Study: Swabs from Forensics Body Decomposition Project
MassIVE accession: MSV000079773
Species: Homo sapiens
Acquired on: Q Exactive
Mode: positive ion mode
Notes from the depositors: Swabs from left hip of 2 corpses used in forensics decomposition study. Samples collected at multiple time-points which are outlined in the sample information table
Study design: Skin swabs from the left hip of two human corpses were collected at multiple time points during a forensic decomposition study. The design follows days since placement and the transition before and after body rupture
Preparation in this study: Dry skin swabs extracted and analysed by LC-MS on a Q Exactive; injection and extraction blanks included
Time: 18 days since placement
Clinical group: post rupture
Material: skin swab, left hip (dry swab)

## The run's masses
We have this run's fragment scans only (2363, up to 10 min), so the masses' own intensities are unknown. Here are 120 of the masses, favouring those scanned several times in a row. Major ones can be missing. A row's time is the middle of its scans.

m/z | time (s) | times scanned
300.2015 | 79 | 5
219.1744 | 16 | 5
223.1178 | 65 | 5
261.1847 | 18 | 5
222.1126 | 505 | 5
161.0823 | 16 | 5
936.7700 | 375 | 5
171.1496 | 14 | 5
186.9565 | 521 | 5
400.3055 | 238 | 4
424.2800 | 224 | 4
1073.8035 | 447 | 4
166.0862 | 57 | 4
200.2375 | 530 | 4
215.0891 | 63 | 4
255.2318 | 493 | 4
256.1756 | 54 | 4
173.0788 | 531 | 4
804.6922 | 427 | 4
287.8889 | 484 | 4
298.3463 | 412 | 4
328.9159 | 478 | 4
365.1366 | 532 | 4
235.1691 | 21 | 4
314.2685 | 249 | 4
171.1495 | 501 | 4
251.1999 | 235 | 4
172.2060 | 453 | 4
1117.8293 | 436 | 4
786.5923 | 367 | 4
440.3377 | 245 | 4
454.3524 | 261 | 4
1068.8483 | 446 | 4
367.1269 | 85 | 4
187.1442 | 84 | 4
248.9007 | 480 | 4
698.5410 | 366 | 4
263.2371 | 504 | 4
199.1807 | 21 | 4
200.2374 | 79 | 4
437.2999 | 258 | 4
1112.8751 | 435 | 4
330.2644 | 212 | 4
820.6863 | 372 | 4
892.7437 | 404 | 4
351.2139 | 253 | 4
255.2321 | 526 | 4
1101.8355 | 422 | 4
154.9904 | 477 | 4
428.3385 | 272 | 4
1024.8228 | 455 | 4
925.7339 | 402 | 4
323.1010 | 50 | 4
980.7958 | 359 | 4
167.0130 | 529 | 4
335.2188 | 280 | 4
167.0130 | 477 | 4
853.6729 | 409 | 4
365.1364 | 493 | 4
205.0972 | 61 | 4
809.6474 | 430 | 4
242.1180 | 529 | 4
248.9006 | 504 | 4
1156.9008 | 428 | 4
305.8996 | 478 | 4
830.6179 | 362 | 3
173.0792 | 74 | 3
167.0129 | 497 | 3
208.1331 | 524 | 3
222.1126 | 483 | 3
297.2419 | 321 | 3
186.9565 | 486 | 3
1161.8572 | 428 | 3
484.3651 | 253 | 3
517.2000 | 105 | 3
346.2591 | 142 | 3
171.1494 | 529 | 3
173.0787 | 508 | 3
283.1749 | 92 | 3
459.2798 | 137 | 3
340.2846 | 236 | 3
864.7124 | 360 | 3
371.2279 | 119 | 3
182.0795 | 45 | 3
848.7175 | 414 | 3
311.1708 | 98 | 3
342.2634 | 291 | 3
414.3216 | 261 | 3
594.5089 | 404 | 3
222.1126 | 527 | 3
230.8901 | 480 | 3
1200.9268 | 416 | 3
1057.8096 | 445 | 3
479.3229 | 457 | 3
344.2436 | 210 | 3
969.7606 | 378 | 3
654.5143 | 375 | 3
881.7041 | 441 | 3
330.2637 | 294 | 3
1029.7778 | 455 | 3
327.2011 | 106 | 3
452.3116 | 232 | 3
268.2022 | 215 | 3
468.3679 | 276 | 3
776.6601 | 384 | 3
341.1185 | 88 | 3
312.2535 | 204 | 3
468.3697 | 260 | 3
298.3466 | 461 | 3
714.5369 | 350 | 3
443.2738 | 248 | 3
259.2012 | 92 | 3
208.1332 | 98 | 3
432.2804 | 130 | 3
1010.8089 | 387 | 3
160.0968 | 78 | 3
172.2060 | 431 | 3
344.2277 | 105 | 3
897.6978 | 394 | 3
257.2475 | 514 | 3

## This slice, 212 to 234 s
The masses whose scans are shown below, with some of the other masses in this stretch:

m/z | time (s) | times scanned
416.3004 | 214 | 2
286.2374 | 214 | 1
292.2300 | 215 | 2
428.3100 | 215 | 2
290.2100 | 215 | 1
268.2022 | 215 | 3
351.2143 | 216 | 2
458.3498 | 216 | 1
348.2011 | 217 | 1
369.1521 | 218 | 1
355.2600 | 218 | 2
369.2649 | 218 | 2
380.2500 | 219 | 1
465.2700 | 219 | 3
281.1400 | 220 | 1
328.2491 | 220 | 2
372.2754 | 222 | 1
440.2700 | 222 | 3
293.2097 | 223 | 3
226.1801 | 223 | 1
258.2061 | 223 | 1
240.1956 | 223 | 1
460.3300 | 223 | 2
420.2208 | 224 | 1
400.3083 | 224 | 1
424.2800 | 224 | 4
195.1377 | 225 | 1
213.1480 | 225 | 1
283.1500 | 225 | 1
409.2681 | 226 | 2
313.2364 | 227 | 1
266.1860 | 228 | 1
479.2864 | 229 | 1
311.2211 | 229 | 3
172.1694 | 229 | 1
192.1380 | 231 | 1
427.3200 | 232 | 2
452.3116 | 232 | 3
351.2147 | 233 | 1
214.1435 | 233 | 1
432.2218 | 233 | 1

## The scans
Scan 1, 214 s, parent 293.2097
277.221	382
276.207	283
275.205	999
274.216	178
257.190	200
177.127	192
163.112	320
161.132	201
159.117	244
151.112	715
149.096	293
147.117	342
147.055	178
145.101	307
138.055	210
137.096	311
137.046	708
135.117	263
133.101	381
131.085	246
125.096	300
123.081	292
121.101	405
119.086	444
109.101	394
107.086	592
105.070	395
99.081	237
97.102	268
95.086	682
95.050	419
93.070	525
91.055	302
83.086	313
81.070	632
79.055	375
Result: Ion formula C18H29O3+; adduct and structure open. (p = 1.00).
Peak assignments:
257.190: C18H25O+ (2 H2O lost)
177.127: C12H17O+
163.112: C11H15O+
161.132: C12H17+
159.117: C12H15+
151.112: C10H15O+
149.096: C10H13O+
147.117: C11H15+
145.101: C11H13+
137.096: C9H13O+
135.117: C10H15+
131.085: C10H11+
125.096: C8H13O+
123.081: C8H11O+
121.101: C9H13+
119.086: C9H11+
109.101: C8H13+
107.086: C8H11+
105.070: C8H9+
99.081: C6H11O+
97.102: C7H13+
95.086: C7H11+
95.050: C6H7O+
93.070: C7H9+
91.055: C7H7+
83.086: C6H11+
81.070: C6H9+
79.055: C6H7+

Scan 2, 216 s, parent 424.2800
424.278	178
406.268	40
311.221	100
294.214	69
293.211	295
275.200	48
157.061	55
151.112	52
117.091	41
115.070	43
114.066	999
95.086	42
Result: Tentative composition C22H38N3O5+. (p = 0.55).
Peak assignments:
424.278: C22H38N3O5+ (precursor)
311.221: C18H31O4+
293.211: C18H29O3+
275.200: C18H27O2+
157.061: C6H9N2O3+
151.112: C10H15O+
117.091: C6H13O2+
114.066: C4H8N3O+
95.086: C7H11+

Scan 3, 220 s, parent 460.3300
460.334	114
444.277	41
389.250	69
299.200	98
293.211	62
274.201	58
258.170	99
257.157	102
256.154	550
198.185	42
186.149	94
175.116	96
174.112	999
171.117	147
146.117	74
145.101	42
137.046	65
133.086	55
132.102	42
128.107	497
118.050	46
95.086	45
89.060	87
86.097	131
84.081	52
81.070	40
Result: By mass alone: 171.117 C13H15+, 89.060 C4H9O2+, 86.097 C5H12N+, 84.081 C5H10N+. No formula scored well. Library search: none.

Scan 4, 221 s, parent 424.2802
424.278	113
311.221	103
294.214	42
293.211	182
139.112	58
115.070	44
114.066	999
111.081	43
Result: Tentative composition C22H38N3O5+. (p = 0.55).
Peak assignments:
424.278: C22H38N3O5+ (precursor)
311.221: C18H31O4+
293.211: C18H29O3+
139.112: C9H15O+
114.066: C4H8N3O+
111.081: C7H11O+

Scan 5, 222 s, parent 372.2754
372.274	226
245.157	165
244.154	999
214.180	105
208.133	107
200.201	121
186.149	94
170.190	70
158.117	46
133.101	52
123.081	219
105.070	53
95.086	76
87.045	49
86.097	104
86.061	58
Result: By mass alone: 170.190 C11H24N+, 123.081 C8H11O+, 105.070 C8H9+, 95.086 C7H11+, 86.097 C5H12N+, 86.061 C4H8NO+. Ranked ion formulas (unconfirmed): C20H38NO5+ 0.37. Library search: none.

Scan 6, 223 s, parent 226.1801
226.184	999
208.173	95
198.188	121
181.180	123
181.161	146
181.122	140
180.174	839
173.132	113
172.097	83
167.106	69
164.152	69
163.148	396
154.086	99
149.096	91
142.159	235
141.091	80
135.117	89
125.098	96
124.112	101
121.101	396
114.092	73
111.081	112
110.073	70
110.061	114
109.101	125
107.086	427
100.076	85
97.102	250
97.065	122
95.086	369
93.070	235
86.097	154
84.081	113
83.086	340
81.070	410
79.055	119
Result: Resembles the [M+H-H2O]+ spectrum of Brassylic acid (O=C(O)CCCCCCCCCCCC(=O)O, m/z 227.1642); the precursor differs by +HN -O. That gives C13H24NO2+. Treat the relationship as a lead only.
Peak assignments:
180.174: C12H22N+ (CH2O2 lost)
173.132: C13H17+ (2 H2O + NH3 lost)
163.148: C12H19+ (CH5NO2 lost)
135.117: C10H15+ (C3H9NO2 lost)
124.112: C8H14N+
121.101: C9H13+
114.092: C6H12NO+
111.081: C7H11O+
109.101: C8H13+
107.086: C8H11+
100.076: C5H10NO+
97.102: C7H13+
97.065: C6H9O+
95.086: C7H11+
93.070: C7H9+
84.081: C5H10N+
83.086: C6H11+
81.070: C6H9+
79.055: C6H7+

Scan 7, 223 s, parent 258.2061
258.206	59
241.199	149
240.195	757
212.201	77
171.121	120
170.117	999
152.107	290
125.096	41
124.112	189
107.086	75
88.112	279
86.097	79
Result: Likely formula C14H27NO3 ([M+H]+, ion C14H28NO3+). (p = 0.99). Class: Fatty Acyls.
Chance of each structure for C14H27NO3 [M+H]+:
9-oxo-9-(pentylamino)nonanoic acid, CCCCCNC(=O)CCCCCCCC(=O)O, p=0.26
CCC(C)CNC(=O)CCCCCCCC(=O)O (in silico), p=0.07
none of these, p=0.67
Peak assignments:
258.206: C14H28NO3+ (precursor)
240.195: C14H26NO2+ (H2O lost)
212.201: C13H26NO+ (CH2O2 lost)
170.117: C9H16NO2+ (C5H12O lost)
125.096: C8H13O+
124.112: C8H14N+
107.086: C8H11+
88.112: C5H14N+
86.097: C5H12N+

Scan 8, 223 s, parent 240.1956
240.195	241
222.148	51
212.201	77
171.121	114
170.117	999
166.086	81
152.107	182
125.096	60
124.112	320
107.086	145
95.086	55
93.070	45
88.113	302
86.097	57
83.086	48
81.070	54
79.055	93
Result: Comes out with scan 7, and together they fit one molecule, C14H27NO3, as [M+H]+ there and [M+H-H2O]+ here. The ion is then C14H26NO2+.
Chance of each structure for C14H27NO3 [M+H-H2O]+:
9-oxo-9-(pentylamino)nonanoic acid, CCCCCNC(=O)CCCCCCCC(=O)O, p=0.09
CCC(C)CNC(=O)CCCCCCCC(=O)O (in silico), p=0.05
none of these, p=0.86
Peak assignments:
240.195: C14H26NO2+ (precursor)
212.201: C13H26NO+ (CO lost)
170.117: C9H16NO2+ (C5H10 lost)
152.107: C9H14NO+ (C5H12O lost)
125.096: C8H13O+
124.112: C8H14N+
107.086: C8H11+
95.086: C7H11+
93.070: C7H9+
88.113: C5H14N+
86.097: C5H12N+
83.086: C6H11+
81.070: C6H9+
79.055: C6H7+

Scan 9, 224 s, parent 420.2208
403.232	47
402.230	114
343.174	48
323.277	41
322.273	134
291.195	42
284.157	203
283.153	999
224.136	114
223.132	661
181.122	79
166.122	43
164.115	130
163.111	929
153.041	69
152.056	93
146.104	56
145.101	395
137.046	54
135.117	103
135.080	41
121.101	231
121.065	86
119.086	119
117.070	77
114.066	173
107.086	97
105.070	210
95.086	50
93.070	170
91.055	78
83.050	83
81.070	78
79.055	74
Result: Likely formula C19H30O9 ([M+NH4]+, ion C19H34NO9+). (p = 0.97).
Chance of each structure for C19H30O9 [M+NH4]+:
CC(=O)OCC(OC(C)=O)C(OC(C)=O)C1OC(C)(C)CC(OC(C)=O)C1C, p=0.07
CCC(OC(C)=O)C(C)C1OC(OC(C)=O)(C(=O)OC)CC(OC(C)=O)C1C, p=0.03
none of these, p=0.90
Peak assignments:
343.174: C17H27O7+ (C2H7NO2 lost)
291.195: C18H27O3+
283.153: C15H23O5+
223.132: C13H19O3+
181.122: C11H17O2+
163.111: C11H15O+
153.041: C4H9O6+
152.056: C4H10NO5+
145.101: C11H13+
135.117: C10H15+
135.080: C9H11O+
121.101: C9H13+
121.065: C8H9O+
119.086: C9H11+
117.070: C9H9+
107.086: C8H11+
105.070: C8H9+
95.086: C7H11+
93.070: C7H9+
91.055: C7H7+
83.050: C5H7O+
81.070: C6H9+
79.055: C6H7+

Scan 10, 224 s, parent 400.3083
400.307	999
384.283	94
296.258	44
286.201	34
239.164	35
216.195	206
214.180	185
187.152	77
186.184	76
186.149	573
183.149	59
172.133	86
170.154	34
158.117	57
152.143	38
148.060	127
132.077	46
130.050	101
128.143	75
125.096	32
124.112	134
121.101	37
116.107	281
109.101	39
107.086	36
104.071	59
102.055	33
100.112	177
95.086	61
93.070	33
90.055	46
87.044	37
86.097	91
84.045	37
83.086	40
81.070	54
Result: By mass alone: 152.143 C10H18N+, 130.050 C5H8NO3+, 128.143 C8H18N+, 124.112 C8H14N+, 121.101 C9H13+, 116.107 C6H14NO+, 109.101 C8H13+, 107.086 C8H11+, 104.071 C4H10NO2+, 102.055 C4H8NO2+, 100.112 C6H14N+, 95.086 C7H11+, 93.070 C7H9+, 90.055 C3H8NO2+, 87.044 C4H7O2+, 86.097 C5H12N+, 84.045 C4H6NO+, 83.086 C6H11+, 81.070 C6H9+. No formula scored well. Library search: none.

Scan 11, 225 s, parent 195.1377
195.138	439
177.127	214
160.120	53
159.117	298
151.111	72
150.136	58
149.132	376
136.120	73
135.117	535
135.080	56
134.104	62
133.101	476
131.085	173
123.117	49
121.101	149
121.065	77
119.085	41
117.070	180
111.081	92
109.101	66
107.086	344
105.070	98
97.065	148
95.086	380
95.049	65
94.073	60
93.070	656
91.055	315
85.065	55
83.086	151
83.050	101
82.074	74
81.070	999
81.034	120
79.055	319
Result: Ion formula C12H19O2+; adduct and structure open. (p = 1.00).
Peak assignments:
195.138: C12H19O2+ (precursor)
177.127: C12H17O+ (H2O lost)
159.117: C12H15+ (2 H2O lost)
151.111: C10H15O+ (C2H4O lost)
149.132: C11H17+ (CH2O2 lost)
135.117: C10H15+ (C2H4O2 lost)
135.080: C9H11O+ (C3H8O lost)
131.085: C10H11+
123.117: C9H15+ (C3H4O2 lost)
121.101: C9H13+ (C3H6O2 lost)
121.065: C8H9O+ (C4H10O lost)
119.085: C9H11+ (C3H8O2 lost)
117.070: C9H9+
111.081: C7H11O+ (C5H8O lost)
109.101: C8H13+ (C4H6O2 lost)
107.086: C8H11+ (C4H8O2 lost)
105.070: C8H9+ (C4H10O2 lost)
97.065: C6H9O+ (C6H10O lost)
95.086: C7H11+
95.049: C6H7O+
93.070: C7H9+
91.055: C7H7+
85.065: C5H9O+
83.086: C6H11+
83.050: C5H7O+
81.070: C6H9+
81.034: C5H5O+
79.055: C6H7+

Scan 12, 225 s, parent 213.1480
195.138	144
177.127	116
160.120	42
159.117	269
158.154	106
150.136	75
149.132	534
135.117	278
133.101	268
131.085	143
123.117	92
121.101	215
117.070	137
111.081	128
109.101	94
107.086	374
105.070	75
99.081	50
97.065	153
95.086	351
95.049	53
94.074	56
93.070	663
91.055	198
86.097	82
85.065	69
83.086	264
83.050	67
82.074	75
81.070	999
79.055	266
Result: Ion formula C12H21O3+; adduct and structure open. (p = 1.00).
Peak assignments:
195.138: C12H19O2+ (H2O lost)
177.127: C12H17O+ (2 H2O lost)
159.117: C12H15+ (3 H2O lost)
149.132: C11H17+ (CH2O2 + H2O lost)
135.117: C10H15+ (C2H6O3 lost)
131.085: C10H11+
123.117: C9H15+ (C3H6O3 lost)
121.101: C9H13+ (C3H8O3 lost)
117.070: C9H9+
111.081: C7H11O+
109.101: C8H13+
107.086: C8H11+
105.070: C8H9+
99.081: C6H11O+
97.065: C6H9O+
95.086: C7H11+
95.049: C6H7O+
93.070: C7H9+
91.055: C7H7+
85.065: C5H9O+
83.086: C6H11+
83.050: C5H7O+
81.070: C6H9+
79.055: C6H7+

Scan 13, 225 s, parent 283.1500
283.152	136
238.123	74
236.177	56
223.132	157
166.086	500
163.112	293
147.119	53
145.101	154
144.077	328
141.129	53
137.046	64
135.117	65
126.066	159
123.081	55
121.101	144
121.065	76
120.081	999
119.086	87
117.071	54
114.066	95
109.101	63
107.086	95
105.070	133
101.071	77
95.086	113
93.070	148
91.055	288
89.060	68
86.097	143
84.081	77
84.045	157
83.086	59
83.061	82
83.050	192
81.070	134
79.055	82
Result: By mass alone: 145.101 C11H13+, 144.077 C5H10N3O2+, 126.066 C5H8N3O+, 121.101 C9H13+, 119.086 C9H11+, 114.066 C4H8N3O+, 109.101 C8H13+, 107.086 C8H11+, 105.070 C8H9+, 101.071 C4H9N2O+, 95.086 C7H11+, 93.070 C7H9+, 91.055 C7H7+, 89.060 C4H9O2+, 86.097 C5H12N+, 84.081 C5H10N+, 83.086 C6H11+, 83.061 C4H7N2+, 83.050 C5H7O+, 81.070 C6H9+, 79.055 C6H7+. No formula scored well. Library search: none.

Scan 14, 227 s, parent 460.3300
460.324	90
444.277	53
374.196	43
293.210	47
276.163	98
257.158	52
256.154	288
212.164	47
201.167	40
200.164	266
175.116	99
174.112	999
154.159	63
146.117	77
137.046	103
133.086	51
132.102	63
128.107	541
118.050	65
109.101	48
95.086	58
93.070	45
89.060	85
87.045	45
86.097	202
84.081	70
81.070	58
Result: By mass alone: 154.159 C10H20N+, 118.050 C4H8NO3+, 95.086 C7H11+, 89.060 C4H9O2+, 86.097 C5H12N+, 84.081 C5H10N+, 81.070 C6H9+. No formula scored well. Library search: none.

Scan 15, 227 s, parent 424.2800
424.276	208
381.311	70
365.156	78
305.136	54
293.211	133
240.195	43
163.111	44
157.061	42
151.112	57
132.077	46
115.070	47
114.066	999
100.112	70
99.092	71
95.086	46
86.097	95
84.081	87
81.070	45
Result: Tentative composition C22H38N3O5+. (p = 0.55).
Peak assignments:
240.195: C14H26NO2+
163.111: C11H15O+
157.061: C6H9N2O3+
151.112: C10H15O+
132.077: C4H10N3O2+
114.066: C4H8N3O+
100.112: C6H14N+
99.092: C5H11N2+
95.086: C7H11+
86.097: C5H12N+
84.081: C5H10N+
81.070: C6H9+

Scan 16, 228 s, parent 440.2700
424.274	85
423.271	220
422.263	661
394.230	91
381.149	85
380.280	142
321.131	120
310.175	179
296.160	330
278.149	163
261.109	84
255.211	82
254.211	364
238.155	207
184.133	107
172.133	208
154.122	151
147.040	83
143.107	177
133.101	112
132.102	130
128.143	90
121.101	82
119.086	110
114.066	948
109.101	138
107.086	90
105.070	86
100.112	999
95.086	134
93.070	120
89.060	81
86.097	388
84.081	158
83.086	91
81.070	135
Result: By mass alone: 128.143 C8H18N+, 121.101 C9H13+, 119.086 C9H11+, 114.066 C4H8N3O+, 109.101 C8H13+, 107.086 C8H11+, 105.070 C8H9+, 100.112 C6H14N+, 95.086 C7H11+, 93.070 C7H9+, 89.060 C4H9O2+, 86.097 C5H12N+, 84.081 C5H10N+, 83.086 C6H11+, 81.070 C6H9+. Ranked ion formulas (unconfirmed): C17H38N5O8+ 0.12. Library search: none.

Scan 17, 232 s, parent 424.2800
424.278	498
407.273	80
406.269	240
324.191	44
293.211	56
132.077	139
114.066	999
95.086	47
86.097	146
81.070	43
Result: Likely formula C22H37N3O5 ([M+H]+, ion C22H38N3O5+). (p = 0.76).
Peak assignments:
424.278: C22H38N3O5+ (precursor)
406.269: C22H36N3O4+ (H2O lost)
324.191: C16H26N3O4+
293.211: C18H29O3+
132.077: C4H10N3O2+
114.066: C4H8N3O+
95.086: C7H11+
86.097: C5H12N+
81.070: C6H9+

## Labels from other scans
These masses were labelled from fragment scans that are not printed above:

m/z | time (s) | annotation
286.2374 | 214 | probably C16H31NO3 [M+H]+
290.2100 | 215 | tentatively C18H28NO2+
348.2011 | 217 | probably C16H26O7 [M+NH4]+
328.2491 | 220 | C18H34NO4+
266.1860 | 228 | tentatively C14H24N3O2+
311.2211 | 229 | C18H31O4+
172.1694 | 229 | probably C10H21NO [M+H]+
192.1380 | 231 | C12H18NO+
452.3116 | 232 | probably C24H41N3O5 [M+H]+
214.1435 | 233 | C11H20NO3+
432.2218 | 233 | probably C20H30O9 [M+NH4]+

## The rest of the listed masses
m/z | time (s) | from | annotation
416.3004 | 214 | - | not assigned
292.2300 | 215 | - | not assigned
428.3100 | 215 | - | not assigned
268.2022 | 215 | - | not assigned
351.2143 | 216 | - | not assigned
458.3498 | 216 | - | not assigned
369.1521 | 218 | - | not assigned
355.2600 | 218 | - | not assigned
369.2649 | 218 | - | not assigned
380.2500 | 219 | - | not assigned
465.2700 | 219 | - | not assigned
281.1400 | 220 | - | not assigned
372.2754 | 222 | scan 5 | not assigned
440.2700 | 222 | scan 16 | not assigned
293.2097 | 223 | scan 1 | C18H29O3+
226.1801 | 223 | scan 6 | C13H24NO2+
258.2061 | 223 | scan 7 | probably C14H27NO3 [M+H]+
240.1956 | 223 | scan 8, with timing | probably [M+H-H2O]+ of the molecule that gives 258.2061 (C14H27NO3)
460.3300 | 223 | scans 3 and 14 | not assigned
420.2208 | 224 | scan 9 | probably C19H30O9 [M+NH4]+
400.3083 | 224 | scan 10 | not assigned
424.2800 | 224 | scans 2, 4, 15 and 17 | probably C22H37N3O5 [M+H]+
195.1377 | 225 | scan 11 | C12H19O2+
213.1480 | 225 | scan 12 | C12H21O3+
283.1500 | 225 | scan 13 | not assigned
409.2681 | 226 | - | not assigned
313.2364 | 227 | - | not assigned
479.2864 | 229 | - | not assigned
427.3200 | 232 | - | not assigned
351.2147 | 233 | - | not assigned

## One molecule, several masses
- At 223 s, 2 masses probably come from one molecule, C14H27NO3: 258.2061 [M+H]+ and 240.1956 [M+H-H2O]+.